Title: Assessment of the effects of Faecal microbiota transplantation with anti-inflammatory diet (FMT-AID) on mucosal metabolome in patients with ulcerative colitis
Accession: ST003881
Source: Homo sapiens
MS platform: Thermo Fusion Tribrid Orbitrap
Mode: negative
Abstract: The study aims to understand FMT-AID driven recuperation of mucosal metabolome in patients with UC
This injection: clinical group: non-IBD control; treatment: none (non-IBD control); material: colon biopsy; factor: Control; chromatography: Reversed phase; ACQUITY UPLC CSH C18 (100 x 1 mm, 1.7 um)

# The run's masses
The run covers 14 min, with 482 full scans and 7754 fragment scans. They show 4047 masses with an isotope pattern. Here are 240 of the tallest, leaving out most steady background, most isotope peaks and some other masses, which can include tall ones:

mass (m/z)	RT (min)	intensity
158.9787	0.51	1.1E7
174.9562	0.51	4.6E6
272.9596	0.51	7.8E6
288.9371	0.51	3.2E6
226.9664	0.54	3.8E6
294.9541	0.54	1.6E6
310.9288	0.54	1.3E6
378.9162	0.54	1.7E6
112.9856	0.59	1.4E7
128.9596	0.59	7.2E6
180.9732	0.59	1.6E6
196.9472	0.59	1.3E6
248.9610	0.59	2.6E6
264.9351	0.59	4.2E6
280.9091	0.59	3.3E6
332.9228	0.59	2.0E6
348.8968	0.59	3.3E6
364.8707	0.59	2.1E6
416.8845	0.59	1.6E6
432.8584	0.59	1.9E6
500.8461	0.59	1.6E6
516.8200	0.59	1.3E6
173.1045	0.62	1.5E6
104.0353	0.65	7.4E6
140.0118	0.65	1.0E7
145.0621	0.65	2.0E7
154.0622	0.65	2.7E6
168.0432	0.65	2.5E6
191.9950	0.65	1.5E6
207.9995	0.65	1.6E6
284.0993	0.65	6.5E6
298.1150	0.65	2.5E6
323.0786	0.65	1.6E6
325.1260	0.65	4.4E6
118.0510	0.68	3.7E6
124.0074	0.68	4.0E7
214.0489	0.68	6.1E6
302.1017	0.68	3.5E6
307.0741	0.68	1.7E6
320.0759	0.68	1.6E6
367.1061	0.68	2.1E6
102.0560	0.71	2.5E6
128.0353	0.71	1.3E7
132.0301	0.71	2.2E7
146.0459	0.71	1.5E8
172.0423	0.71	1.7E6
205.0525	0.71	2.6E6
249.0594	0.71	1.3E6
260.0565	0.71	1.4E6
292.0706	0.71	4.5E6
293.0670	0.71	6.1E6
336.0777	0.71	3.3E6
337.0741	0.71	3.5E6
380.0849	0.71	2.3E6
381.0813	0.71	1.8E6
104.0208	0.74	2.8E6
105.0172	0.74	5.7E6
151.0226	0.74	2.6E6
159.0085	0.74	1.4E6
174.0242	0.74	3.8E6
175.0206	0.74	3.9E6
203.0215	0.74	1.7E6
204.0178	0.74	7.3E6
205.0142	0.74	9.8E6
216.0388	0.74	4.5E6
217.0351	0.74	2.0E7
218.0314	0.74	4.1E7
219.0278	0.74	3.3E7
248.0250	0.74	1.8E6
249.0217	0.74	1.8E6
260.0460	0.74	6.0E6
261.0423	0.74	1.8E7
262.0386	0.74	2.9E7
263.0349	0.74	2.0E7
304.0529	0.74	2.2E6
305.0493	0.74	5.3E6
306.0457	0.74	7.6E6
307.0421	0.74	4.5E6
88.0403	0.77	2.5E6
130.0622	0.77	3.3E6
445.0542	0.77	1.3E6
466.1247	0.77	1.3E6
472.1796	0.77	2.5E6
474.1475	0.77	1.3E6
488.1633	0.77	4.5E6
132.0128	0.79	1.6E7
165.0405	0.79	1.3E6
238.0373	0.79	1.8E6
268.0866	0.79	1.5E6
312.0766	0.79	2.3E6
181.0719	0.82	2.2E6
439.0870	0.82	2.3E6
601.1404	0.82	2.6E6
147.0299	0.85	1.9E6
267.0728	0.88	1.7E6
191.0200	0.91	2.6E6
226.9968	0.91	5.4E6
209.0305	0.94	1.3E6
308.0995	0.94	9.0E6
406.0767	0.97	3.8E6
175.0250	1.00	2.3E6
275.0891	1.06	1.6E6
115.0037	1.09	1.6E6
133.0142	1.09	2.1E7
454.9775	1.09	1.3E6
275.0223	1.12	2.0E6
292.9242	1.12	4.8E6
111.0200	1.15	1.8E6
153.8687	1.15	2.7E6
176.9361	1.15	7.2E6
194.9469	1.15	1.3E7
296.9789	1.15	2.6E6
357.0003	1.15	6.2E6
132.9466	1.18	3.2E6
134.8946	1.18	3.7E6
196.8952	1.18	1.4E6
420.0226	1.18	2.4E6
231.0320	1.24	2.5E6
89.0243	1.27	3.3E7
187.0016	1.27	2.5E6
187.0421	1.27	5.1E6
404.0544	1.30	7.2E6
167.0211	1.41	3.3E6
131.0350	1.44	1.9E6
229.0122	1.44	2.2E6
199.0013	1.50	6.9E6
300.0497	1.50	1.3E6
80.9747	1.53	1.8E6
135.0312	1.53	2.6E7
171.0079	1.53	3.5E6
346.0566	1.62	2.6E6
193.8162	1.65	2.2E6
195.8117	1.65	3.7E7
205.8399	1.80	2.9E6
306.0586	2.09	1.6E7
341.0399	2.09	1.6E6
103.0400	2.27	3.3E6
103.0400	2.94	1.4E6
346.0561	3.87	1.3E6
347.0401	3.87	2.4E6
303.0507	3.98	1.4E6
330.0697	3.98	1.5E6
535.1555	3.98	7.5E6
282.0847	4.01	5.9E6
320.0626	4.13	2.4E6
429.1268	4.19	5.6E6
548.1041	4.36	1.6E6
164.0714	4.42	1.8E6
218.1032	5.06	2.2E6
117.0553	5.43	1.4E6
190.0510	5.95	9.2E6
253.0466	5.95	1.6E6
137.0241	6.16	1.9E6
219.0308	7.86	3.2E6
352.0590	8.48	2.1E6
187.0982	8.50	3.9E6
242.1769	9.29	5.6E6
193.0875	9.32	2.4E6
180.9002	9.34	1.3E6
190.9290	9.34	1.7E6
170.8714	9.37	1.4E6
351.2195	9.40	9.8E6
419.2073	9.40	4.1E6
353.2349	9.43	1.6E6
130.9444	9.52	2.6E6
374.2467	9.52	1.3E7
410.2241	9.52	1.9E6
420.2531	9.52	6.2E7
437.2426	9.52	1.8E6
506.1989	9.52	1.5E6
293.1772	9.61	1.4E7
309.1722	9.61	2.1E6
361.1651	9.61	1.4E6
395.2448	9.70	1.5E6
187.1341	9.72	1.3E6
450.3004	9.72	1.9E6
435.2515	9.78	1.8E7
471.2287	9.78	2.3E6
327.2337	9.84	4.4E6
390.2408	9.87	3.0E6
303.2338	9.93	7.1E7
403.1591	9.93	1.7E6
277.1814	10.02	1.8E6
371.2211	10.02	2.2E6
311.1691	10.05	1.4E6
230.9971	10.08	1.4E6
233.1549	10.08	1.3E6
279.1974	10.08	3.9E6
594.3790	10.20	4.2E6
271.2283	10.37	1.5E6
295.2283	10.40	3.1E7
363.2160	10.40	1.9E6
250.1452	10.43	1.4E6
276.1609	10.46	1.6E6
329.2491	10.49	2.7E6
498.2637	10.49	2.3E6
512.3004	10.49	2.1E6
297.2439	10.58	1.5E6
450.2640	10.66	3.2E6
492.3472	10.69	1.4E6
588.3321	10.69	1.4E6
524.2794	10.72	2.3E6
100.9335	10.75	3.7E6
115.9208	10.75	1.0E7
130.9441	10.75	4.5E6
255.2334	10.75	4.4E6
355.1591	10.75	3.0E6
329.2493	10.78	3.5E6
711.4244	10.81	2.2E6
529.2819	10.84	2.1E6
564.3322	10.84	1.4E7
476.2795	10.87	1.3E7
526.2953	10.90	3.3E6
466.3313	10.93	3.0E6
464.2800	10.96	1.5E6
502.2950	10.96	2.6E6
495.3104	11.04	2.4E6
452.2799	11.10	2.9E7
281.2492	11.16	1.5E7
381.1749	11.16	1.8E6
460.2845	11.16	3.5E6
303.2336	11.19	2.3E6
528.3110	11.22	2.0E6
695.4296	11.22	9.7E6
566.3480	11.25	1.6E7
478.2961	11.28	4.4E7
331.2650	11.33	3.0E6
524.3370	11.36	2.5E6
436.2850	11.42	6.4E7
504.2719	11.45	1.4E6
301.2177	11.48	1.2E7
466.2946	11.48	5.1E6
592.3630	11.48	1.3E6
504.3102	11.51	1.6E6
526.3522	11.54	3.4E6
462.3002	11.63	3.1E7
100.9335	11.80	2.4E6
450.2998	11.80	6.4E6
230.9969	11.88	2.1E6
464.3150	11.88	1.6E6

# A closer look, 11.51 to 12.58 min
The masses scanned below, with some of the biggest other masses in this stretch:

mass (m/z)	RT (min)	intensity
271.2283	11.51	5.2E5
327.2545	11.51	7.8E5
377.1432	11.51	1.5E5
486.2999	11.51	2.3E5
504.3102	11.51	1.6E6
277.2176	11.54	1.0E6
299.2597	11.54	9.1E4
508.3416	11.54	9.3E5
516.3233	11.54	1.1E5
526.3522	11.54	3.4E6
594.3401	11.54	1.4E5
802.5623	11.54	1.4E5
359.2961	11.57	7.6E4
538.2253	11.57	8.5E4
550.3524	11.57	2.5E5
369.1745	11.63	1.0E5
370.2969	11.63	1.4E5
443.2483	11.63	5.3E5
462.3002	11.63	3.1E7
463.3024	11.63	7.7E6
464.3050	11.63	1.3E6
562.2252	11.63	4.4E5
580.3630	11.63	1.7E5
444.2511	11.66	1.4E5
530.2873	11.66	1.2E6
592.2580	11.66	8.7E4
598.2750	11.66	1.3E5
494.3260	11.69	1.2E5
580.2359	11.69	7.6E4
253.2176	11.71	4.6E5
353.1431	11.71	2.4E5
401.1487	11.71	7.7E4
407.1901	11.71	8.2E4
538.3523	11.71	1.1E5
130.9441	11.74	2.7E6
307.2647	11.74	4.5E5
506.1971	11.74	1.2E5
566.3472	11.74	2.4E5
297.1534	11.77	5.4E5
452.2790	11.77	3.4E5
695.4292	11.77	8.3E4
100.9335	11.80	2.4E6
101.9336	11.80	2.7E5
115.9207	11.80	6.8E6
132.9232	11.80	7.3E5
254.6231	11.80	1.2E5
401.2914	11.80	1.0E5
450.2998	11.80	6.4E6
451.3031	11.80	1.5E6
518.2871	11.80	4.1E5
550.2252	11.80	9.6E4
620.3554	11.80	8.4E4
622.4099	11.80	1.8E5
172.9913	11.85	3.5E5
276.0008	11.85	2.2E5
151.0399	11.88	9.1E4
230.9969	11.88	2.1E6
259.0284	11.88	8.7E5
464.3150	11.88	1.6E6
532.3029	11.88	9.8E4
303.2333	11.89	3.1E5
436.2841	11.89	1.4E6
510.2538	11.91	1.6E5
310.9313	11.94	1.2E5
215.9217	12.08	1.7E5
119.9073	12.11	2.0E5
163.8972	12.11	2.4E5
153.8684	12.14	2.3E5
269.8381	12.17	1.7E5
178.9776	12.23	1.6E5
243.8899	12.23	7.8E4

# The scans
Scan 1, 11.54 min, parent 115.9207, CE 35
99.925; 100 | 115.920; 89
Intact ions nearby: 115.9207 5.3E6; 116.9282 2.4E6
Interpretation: Reads as inorganic or metal-containing ion. A better scan would help confirm this.

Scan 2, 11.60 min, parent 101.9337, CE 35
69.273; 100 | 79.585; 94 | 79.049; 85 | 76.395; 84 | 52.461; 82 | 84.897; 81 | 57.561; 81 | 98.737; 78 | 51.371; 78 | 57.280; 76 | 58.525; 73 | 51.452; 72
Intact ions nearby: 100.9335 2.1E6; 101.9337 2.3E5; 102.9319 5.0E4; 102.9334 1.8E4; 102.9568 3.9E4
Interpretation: Reads as inorganic or metal-containing ion. A better scan would help confirm this.

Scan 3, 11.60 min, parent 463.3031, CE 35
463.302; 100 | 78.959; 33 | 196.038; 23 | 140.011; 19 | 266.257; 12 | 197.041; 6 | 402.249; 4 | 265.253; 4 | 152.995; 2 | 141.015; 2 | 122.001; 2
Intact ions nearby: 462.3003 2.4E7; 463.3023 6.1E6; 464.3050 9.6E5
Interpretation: The ion is C23H45NO6P-. Class: Glycerophospholipids. What was isolated is the M+1 isotope of that ion.

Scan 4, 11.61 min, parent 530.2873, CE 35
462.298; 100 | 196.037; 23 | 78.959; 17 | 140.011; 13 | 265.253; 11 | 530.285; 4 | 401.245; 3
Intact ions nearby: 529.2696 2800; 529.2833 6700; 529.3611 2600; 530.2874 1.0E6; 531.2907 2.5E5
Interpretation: Probably LPE O-18:2, C23H46NO6P, as [M-H+HCOONa]-. This ion alone may not settle the call.
Fragment ions: 78.959 = O3P- | 265.253 = C18H33O- | 462.298 = C23H45NO6P- (loss of CHNaO2) | 530.285 = C24H46NNaO8P- (precursor)

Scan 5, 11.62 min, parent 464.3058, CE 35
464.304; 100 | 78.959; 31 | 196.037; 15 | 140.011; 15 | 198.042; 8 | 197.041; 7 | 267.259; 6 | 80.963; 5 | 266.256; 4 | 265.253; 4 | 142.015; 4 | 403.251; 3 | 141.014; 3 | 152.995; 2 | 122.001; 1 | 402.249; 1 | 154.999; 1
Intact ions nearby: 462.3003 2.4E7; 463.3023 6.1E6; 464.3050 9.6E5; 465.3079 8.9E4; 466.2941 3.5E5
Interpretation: Best ion formula, uncertain: C23H45NO6P-. What was isolated is the M+2 isotope of that ion.

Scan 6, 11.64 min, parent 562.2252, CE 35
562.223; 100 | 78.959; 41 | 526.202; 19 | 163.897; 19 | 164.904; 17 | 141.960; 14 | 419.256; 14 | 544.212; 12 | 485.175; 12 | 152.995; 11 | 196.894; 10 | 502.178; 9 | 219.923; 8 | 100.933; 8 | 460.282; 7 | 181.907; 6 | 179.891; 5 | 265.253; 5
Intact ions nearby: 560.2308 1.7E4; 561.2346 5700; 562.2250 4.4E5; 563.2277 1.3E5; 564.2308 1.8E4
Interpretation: Losses from the precursor: H2O to 544.212, 2 H2O to 526.202.

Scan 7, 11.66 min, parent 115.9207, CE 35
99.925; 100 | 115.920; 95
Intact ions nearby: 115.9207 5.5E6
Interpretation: Reads as inorganic or metal-containing ion. A better scan would help confirm this.

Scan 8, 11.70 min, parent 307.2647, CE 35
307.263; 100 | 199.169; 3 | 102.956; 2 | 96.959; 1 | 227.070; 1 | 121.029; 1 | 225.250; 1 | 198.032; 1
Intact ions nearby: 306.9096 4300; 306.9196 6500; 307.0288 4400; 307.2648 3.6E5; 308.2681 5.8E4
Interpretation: A weak lead: FA 20:2, C20H36O2, [M-H]-.

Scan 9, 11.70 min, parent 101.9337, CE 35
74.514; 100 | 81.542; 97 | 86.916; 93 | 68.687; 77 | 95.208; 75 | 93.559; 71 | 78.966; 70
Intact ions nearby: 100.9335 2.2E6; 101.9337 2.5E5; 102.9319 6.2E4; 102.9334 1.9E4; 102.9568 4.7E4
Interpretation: Reads as inorganic or metal-containing ion. A better scan would help confirm this.

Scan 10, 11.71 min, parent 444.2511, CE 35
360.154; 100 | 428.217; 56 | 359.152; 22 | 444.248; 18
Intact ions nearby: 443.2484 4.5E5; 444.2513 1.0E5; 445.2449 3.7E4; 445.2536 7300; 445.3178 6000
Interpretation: Candidate ion formulas, none certain: C24H34N3O5-, score 0.47.

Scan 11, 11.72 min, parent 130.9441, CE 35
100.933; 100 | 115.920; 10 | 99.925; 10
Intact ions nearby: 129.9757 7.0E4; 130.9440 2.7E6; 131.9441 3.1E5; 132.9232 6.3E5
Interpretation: Reads as inorganic or metal-containing ion.

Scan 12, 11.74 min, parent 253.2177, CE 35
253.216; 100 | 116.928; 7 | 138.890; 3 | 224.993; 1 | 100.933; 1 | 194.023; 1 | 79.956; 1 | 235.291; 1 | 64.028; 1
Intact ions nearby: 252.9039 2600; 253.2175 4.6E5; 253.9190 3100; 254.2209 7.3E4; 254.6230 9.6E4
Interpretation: Best ion formula, uncertain: C16H29O2-.

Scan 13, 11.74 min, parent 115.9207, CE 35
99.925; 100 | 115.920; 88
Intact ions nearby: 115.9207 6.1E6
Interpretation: Reads as inorganic or metal-containing ion. A better scan would help confirm this.

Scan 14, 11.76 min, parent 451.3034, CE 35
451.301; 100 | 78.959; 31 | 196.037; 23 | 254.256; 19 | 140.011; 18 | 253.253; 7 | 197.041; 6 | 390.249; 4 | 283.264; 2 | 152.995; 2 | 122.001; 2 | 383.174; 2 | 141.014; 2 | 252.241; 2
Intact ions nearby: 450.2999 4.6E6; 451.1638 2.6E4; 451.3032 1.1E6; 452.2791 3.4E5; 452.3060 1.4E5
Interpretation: The ion is C22H45NO6P-. What was isolated is the M+1 isotope of that ion.

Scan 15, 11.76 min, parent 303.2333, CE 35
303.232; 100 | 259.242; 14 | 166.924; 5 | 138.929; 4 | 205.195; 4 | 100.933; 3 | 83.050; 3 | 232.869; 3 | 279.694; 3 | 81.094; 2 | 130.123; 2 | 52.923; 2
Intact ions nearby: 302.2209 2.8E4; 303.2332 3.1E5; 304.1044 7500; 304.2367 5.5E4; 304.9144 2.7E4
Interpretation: Likely formula C20H32O2 ([M-H]-, ion C20H31O2-).

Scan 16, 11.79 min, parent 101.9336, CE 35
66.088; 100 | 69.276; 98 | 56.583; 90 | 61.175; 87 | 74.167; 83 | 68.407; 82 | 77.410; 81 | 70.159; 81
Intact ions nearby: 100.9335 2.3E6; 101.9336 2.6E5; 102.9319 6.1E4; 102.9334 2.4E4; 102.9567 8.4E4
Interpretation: Reads as inorganic or metal-containing ion. A better scan would help confirm this.

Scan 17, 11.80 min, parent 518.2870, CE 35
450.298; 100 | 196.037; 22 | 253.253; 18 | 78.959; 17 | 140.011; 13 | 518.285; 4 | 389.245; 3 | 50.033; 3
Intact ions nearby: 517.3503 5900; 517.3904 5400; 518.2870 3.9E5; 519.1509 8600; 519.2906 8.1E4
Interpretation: Probably LPE O-17:1, C22H46NO6P, as [M-H+HCOONa]-. This ion alone may not settle the call.
Fragment ions: 78.959 = O3P- | 253.253 = C17H33O- | 450.298 = C22H45NO6P- (loss of CHNaO2) | 518.285 = C23H46NNaO8P- (precursor)

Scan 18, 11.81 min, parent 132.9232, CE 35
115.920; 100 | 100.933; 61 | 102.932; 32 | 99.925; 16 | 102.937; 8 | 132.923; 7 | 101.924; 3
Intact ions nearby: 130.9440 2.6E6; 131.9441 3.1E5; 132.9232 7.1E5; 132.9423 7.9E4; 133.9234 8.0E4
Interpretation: Reads as inorganic or metal-containing ion.

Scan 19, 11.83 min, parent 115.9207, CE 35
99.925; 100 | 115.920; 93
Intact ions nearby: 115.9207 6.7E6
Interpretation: Reads as inorganic or metal-containing ion. A better scan would help confirm this.

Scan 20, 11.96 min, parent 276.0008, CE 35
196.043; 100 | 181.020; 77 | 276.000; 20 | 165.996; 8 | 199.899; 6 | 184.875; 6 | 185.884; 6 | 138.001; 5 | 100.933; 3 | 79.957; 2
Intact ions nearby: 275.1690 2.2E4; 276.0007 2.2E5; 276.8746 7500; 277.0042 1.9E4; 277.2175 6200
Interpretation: [M-H]- of C9H11NO5S2; a weak lead is 3-(methylthio)acetaminophen sulfate, CSc1cc(NC(C)=O)ccc1OS(=O)(=O)O or something close to it. Class: Organic sulfuric acids and derivatives.
Fragment ions: 138.001 = C6H4NOS- | 165.996 = C7H4NO2S- | 181.020 = C8H7NO2S-• | 196.043 = C9H10NO2S- (loss of SO3) | 276.000 = C9H10NO5S2- (precursor)
Possible structures for C9H11NO5S2 [M-H]- (probability): 3-(methylthio)acetaminophen sulfate, CSc1cc(NC(C)=O)ccc1OS(=O)(=O)O (0.40) | none of these (0.60)

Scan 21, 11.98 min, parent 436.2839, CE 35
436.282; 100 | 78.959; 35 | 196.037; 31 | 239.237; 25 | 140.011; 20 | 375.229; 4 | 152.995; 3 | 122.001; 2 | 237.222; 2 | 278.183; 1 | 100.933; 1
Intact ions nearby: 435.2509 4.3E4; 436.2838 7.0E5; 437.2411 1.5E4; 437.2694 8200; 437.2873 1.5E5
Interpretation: The ion is C21H43NO6P-. Class: Glycerophospholipids.
Fragment ions: 78.959 = O3P- | 122.001 = C2H5NO3P- | 140.011 = C2H7NO4P- | 152.995 = C3H6O5P- | 196.037 = C5H11NO5P- | 237.222 = C16H29O- | 239.237 = C16H31O- | 375.229 = C19H36O5P- (loss of C2H7NO) | 436.282 = C21H43NO6P- (precursor)

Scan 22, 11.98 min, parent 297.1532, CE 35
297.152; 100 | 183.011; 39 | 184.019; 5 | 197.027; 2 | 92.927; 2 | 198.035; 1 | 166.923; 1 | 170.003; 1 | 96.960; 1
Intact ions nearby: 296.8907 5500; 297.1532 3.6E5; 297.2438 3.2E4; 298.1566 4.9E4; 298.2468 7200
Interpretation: Likely formula C16H26O3S ([M-H]-, ion C16H25O3S-). Class: Benzene and substituted derivatives.
Fragment ions: 183.011 = C8H7O3S- | 184.019 = C8H8O3S-• | 197.027 = C9H9O3S- | 297.152 = C16H25O3S- (precursor)
Possible structures for C16H26O3S [M-H]- (probability): 4-decan-3-ylbenzenesulfonic acid, CCCCCCCC(CC)c1ccc(S(=O)(=O)O)cc1 (0.19) | 4-decan-2-ylbenzenesulfonic acid, CCCCCCCCC(C)c1ccc(S(=O)(=O)O)cc1 (0.07) | 4-decylbenzenesulfonic acid, CCCCCCCCCCc1ccc(S(=O)(=O)O)cc1 (0.05) | 4-decan-5-ylbenzenesulfonic acid, CCCCCC(CCCC)c1ccc(S(=O)(=O)O)cc1 (0.04) | C10-LAS, CCCCCCC(CCC)c1ccc(S(=O)(=O)O)cc1 (0.04) | none of these (0.61)

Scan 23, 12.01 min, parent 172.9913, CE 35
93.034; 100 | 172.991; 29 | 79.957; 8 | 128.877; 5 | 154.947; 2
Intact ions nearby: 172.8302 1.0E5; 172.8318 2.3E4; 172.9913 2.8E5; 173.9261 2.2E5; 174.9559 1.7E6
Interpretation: The ion is C6H5O4S-. Class: Organic sulfuric acids and derivatives.
Fragment ions: 93.034 = C6H5O- (loss of SO3) | 172.991 = C6H5O4S- (precursor)

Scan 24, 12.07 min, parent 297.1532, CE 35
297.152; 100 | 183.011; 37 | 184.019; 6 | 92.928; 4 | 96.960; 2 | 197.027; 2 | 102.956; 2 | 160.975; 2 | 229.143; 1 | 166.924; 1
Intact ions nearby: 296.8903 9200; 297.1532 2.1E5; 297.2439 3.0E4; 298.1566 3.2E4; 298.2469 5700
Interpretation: Likely formula C16H26O3S ([M-H]-, ion C16H25O3S-). Class: Benzene and substituted derivatives.
Fragment ions: 183.011 = C8H7O3S- | 184.019 = C8H8O3S-• | 197.027 = C9H9O3S- | 297.152 = C16H25O3S- (precursor)
Possible structures for C16H26O3S [M-H]- (probability): 4-decan-3-ylbenzenesulfonic acid, CCCCCCCC(CC)c1ccc(S(=O)(=O)O)cc1 (0.18) | 4-decan-2-ylbenzenesulfonic acid, CCCCCCCCC(C)c1ccc(S(=O)(=O)O)cc1 (0.07) | 4-decylbenzenesulfonic acid, CCCCCCCCCCc1ccc(S(=O)(=O)O)cc1 (0.05) | 4-decan-5-ylbenzenesulfonic acid, CCCCCC(CCCC)c1ccc(S(=O)(=O)O)cc1 (0.04) | C10-LAS, CCCCCCC(CCC)c1ccc(S(=O)(=O)O)cc1 (0.04) | none of these (0.62)

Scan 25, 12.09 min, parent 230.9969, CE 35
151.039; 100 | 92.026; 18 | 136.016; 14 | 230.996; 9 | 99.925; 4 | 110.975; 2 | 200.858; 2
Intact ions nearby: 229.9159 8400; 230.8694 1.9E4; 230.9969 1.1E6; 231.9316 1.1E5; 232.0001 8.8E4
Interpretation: Likely formula C8H8O6S ([M-H]-, ion C8H7O6S-).
Fragment ions: 92.026 = C6H4O-• | 136.016 = C7H4O3-• | 151.039 = C8H7O3- (loss of SO3) | 230.996 = C8H7O6S- (precursor)
Possible structures for C8H8O6S [M-H]- (probability): methyl-4-hydroxybenzoate O-sulfate, COC(=O)c1ccc(OS(=O)(=O)O)cc1 (0.49) | Vanillin-4-sulfate, COc1cc(C=O)ccc1OS(=O)(=O)O (0.04) | COC(=O)c1cccc(OS(=O)(=O)O)c1 (in silico) (0.03) | none of these (0.44)

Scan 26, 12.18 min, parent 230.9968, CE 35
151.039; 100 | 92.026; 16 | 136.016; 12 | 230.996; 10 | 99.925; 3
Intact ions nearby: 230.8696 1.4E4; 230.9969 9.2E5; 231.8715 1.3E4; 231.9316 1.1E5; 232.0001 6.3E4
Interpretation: Likely formula C8H8O6S ([M-H]-, ion C8H7O6S-).
Fragment ions: 92.026 = C6H4O-• | 136.016 = C7H4O3-• | 151.039 = C8H7O3- (loss of SO3) | 230.996 = C8H7O6S- (precursor)
Possible structures for C8H8O6S [M-H]- (probability): methyl-4-hydroxybenzoate O-sulfate, COC(=O)c1ccc(OS(=O)(=O)O)cc1 (0.49) | Vanillin-4-sulfate, COc1cc(C=O)ccc1OS(=O)(=O)O (0.04) | COC(=O)c1cccc(OS(=O)(=O)O)c1 (in silico) (0.03) | none of these (0.44)

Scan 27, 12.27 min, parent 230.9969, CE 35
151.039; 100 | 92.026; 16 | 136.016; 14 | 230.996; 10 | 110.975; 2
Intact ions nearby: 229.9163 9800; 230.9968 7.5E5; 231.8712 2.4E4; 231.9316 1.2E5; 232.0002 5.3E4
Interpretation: Likely formula C8H8O6S ([M-H]-, ion C8H7O6S-).
Fragment ions: 92.026 = C6H4O-• | 136.016 = C7H4O3-• | 151.039 = C8H7O3- (loss of SO3) | 230.996 = C8H7O6S- (precursor)
Possible structures for C8H8O6S [M-H]- (probability): methyl-4-hydroxybenzoate O-sulfate, COC(=O)c1ccc(OS(=O)(=O)O)cc1 (0.49) | Vanillin-4-sulfate, COc1cc(C=O)ccc1OS(=O)(=O)O (0.04) | COC(=O)c1cccc(OS(=O)(=O)O)c1 (in silico) (0.03) | none of these (0.44)

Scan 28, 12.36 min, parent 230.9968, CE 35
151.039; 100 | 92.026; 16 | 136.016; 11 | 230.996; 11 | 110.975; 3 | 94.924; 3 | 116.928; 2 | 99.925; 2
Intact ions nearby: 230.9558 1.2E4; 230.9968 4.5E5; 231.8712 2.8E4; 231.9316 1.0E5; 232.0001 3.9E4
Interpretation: Likely formula C8H8O6S ([M-H]-, ion C8H7O6S-).
Fragment ions: 92.026 = C6H4O-• | 136.016 = C7H4O3-• | 151.039 = C8H7O3- (loss of SO3) | 230.996 = C8H7O6S- (precursor)
Possible structures for C8H8O6S [M-H]- (probability): methyl-4-hydroxybenzoate O-sulfate, COC(=O)c1ccc(OS(=O)(=O)O)cc1 (0.49) | Vanillin-4-sulfate, COc1cc(C=O)ccc1OS(=O)(=O)O (0.04) | COC(=O)c1cccc(OS(=O)(=O)O)c1 (in silico) (0.03) | none of these (0.44)

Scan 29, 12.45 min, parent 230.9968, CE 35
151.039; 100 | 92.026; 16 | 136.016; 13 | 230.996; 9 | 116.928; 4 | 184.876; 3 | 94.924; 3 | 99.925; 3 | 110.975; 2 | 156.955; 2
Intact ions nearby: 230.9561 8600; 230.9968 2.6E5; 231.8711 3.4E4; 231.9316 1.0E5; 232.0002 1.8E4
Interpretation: Likely formula C8H8O6S ([M-H]-, ion C8H7O6S-).
Fragment ions: 92.026 = C6H4O-• | 136.016 = C7H4O3-• | 151.039 = C8H7O3- (loss of SO3) | 230.996 = C8H7O6S- (precursor)
Possible structures for C8H8O6S [M-H]- (probability): methyl-4-hydroxybenzoate O-sulfate, COC(=O)c1ccc(OS(=O)(=O)O)cc1 (0.49) | Vanillin-4-sulfate, COc1cc(C=O)ccc1OS(=O)(=O)O (0.04) | COC(=O)c1cccc(OS(=O)(=O)O)c1 (in silico) (0.03) | none of these (0.44)

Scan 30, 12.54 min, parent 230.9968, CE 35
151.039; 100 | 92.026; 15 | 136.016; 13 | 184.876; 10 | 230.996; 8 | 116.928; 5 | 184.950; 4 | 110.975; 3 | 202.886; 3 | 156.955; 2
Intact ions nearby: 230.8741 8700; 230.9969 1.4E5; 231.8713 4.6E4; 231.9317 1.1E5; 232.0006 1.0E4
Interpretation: Likely formula C8H8O6S ([M-H]-, ion C8H7O6S-).
Fragment ions: 92.026 = C6H4O-• | 136.016 = C7H4O3-• | 151.039 = C8H7O3- (loss of SO3) | 230.996 = C8H7O6S- (precursor)
Possible structures for C8H8O6S [M-H]- (probability): methyl-4-hydroxybenzoate O-sulfate, COC(=O)c1ccc(OS(=O)(=O)O)cc1 (0.49) | Vanillin-4-sulfate, COc1cc(C=O)ccc1OS(=O)(=O)O (0.04) | COC(=O)c1cccc(OS(=O)(=O)O)c1 (in silico) (0.03) | none of these (0.44)

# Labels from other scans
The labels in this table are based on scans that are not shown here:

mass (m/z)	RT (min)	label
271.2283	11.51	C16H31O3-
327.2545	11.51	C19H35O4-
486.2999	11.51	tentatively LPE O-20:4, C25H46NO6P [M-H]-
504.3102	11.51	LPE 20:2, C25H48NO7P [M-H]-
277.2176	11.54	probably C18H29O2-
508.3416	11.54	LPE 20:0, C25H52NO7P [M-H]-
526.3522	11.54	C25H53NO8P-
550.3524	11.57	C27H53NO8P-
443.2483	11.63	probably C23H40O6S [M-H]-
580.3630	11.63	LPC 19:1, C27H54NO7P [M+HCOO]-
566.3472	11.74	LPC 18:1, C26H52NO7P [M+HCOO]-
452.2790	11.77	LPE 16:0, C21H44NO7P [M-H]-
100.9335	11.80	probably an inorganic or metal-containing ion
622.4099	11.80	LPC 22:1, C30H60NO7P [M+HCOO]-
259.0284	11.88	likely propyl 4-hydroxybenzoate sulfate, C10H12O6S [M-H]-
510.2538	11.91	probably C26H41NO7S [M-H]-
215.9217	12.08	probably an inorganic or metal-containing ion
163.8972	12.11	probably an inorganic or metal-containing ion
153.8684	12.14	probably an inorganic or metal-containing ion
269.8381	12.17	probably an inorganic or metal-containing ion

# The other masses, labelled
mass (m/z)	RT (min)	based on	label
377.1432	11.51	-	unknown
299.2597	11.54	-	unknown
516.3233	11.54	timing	probably [M+Cl]- of the molecule that gives 526.3522 (C24H52NO6P)
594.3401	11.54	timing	probably [M+HCOO+HCOONa]- of the molecule that gives 526.3522 (C24H52NO6P)
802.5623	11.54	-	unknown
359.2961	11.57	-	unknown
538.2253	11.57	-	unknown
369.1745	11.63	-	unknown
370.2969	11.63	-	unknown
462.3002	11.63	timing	probably [M-H]- of the molecule that gives 530.2873 (likely LPE O-18:2)
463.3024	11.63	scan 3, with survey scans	probably an isotope peak of 462.3002
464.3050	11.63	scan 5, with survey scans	probably an isotope peak of 462.3002
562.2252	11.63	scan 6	unknown
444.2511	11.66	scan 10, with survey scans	probably an isotope peak of 443.2483
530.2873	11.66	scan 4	likely LPE O-18:2, C23H46NO6P [M-H+HCOONa]-
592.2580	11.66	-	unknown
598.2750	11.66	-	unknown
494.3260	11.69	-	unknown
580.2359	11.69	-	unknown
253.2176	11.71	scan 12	tentatively C16H29O2-
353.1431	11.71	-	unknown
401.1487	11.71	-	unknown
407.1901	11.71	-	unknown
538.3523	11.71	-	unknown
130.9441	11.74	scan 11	probably an inorganic or metal-containing ion
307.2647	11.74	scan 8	tentatively FA 20:2, C20H36O2 [M-H]-
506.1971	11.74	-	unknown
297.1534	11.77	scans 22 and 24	probably C16H26O3S [M-H]-
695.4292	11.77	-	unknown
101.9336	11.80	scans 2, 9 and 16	probably an inorganic or metal-containing ion
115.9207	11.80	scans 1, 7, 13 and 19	probably an inorganic or metal-containing ion
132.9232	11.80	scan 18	probably an inorganic or metal-containing ion
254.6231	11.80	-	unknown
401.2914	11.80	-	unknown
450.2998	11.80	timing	probably [M-H]- of the molecule that gives 518.2871 (likely LPE O-17:1)
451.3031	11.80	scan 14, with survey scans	probably an isotope peak of 450.2998
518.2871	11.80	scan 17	likely LPE O-17:1, C22H46NO6P [M-H+HCOONa]-
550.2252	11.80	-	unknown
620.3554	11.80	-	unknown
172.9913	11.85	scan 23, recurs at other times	C6H5O4S- (perhaps background, or a peak's tail)
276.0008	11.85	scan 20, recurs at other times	tentatively 3-(methylthio)acetaminophen sulfate or an isomer, C9H11NO5S2 [M-H]- (perhaps background, or a peak's tail)
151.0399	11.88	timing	probably an in-source fragment of the molecule that gives 230.9969 (C8H8O6S)
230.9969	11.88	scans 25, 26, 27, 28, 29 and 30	probably C8H8O6S [M-H]-
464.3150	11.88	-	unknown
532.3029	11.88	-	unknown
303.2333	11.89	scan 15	probably C20H32O2 [M-H]-
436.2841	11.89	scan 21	C21H43NO6P-
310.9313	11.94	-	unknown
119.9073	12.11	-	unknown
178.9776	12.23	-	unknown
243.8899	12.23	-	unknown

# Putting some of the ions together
- At 11.54 min, 3 masses probably come from one molecule, C24H52NO6P: 526.3522 [M+HCOO]-, 516.3233 [M+Cl]- and 594.3401 [M+HCOO+HCOONa]-.
- At 11.66 min, 2 masses probably come from one molecule, likely LPE O-18:2 (C23H46NO6P): 530.2873 [M-H+HCOONa]- and 462.3002 [M-H]-.
- At 11.80 min, 2 masses probably come from one molecule, likely LPE O-17:1 (C22H46NO6P): 518.2871 [M-H+HCOONa]- and 450.2998 [M-H]-.
- At 11.88 min, 2 masses probably come from one molecule, C8H8O6S: 230.9969 [M-H]- and 151.0399 fragment.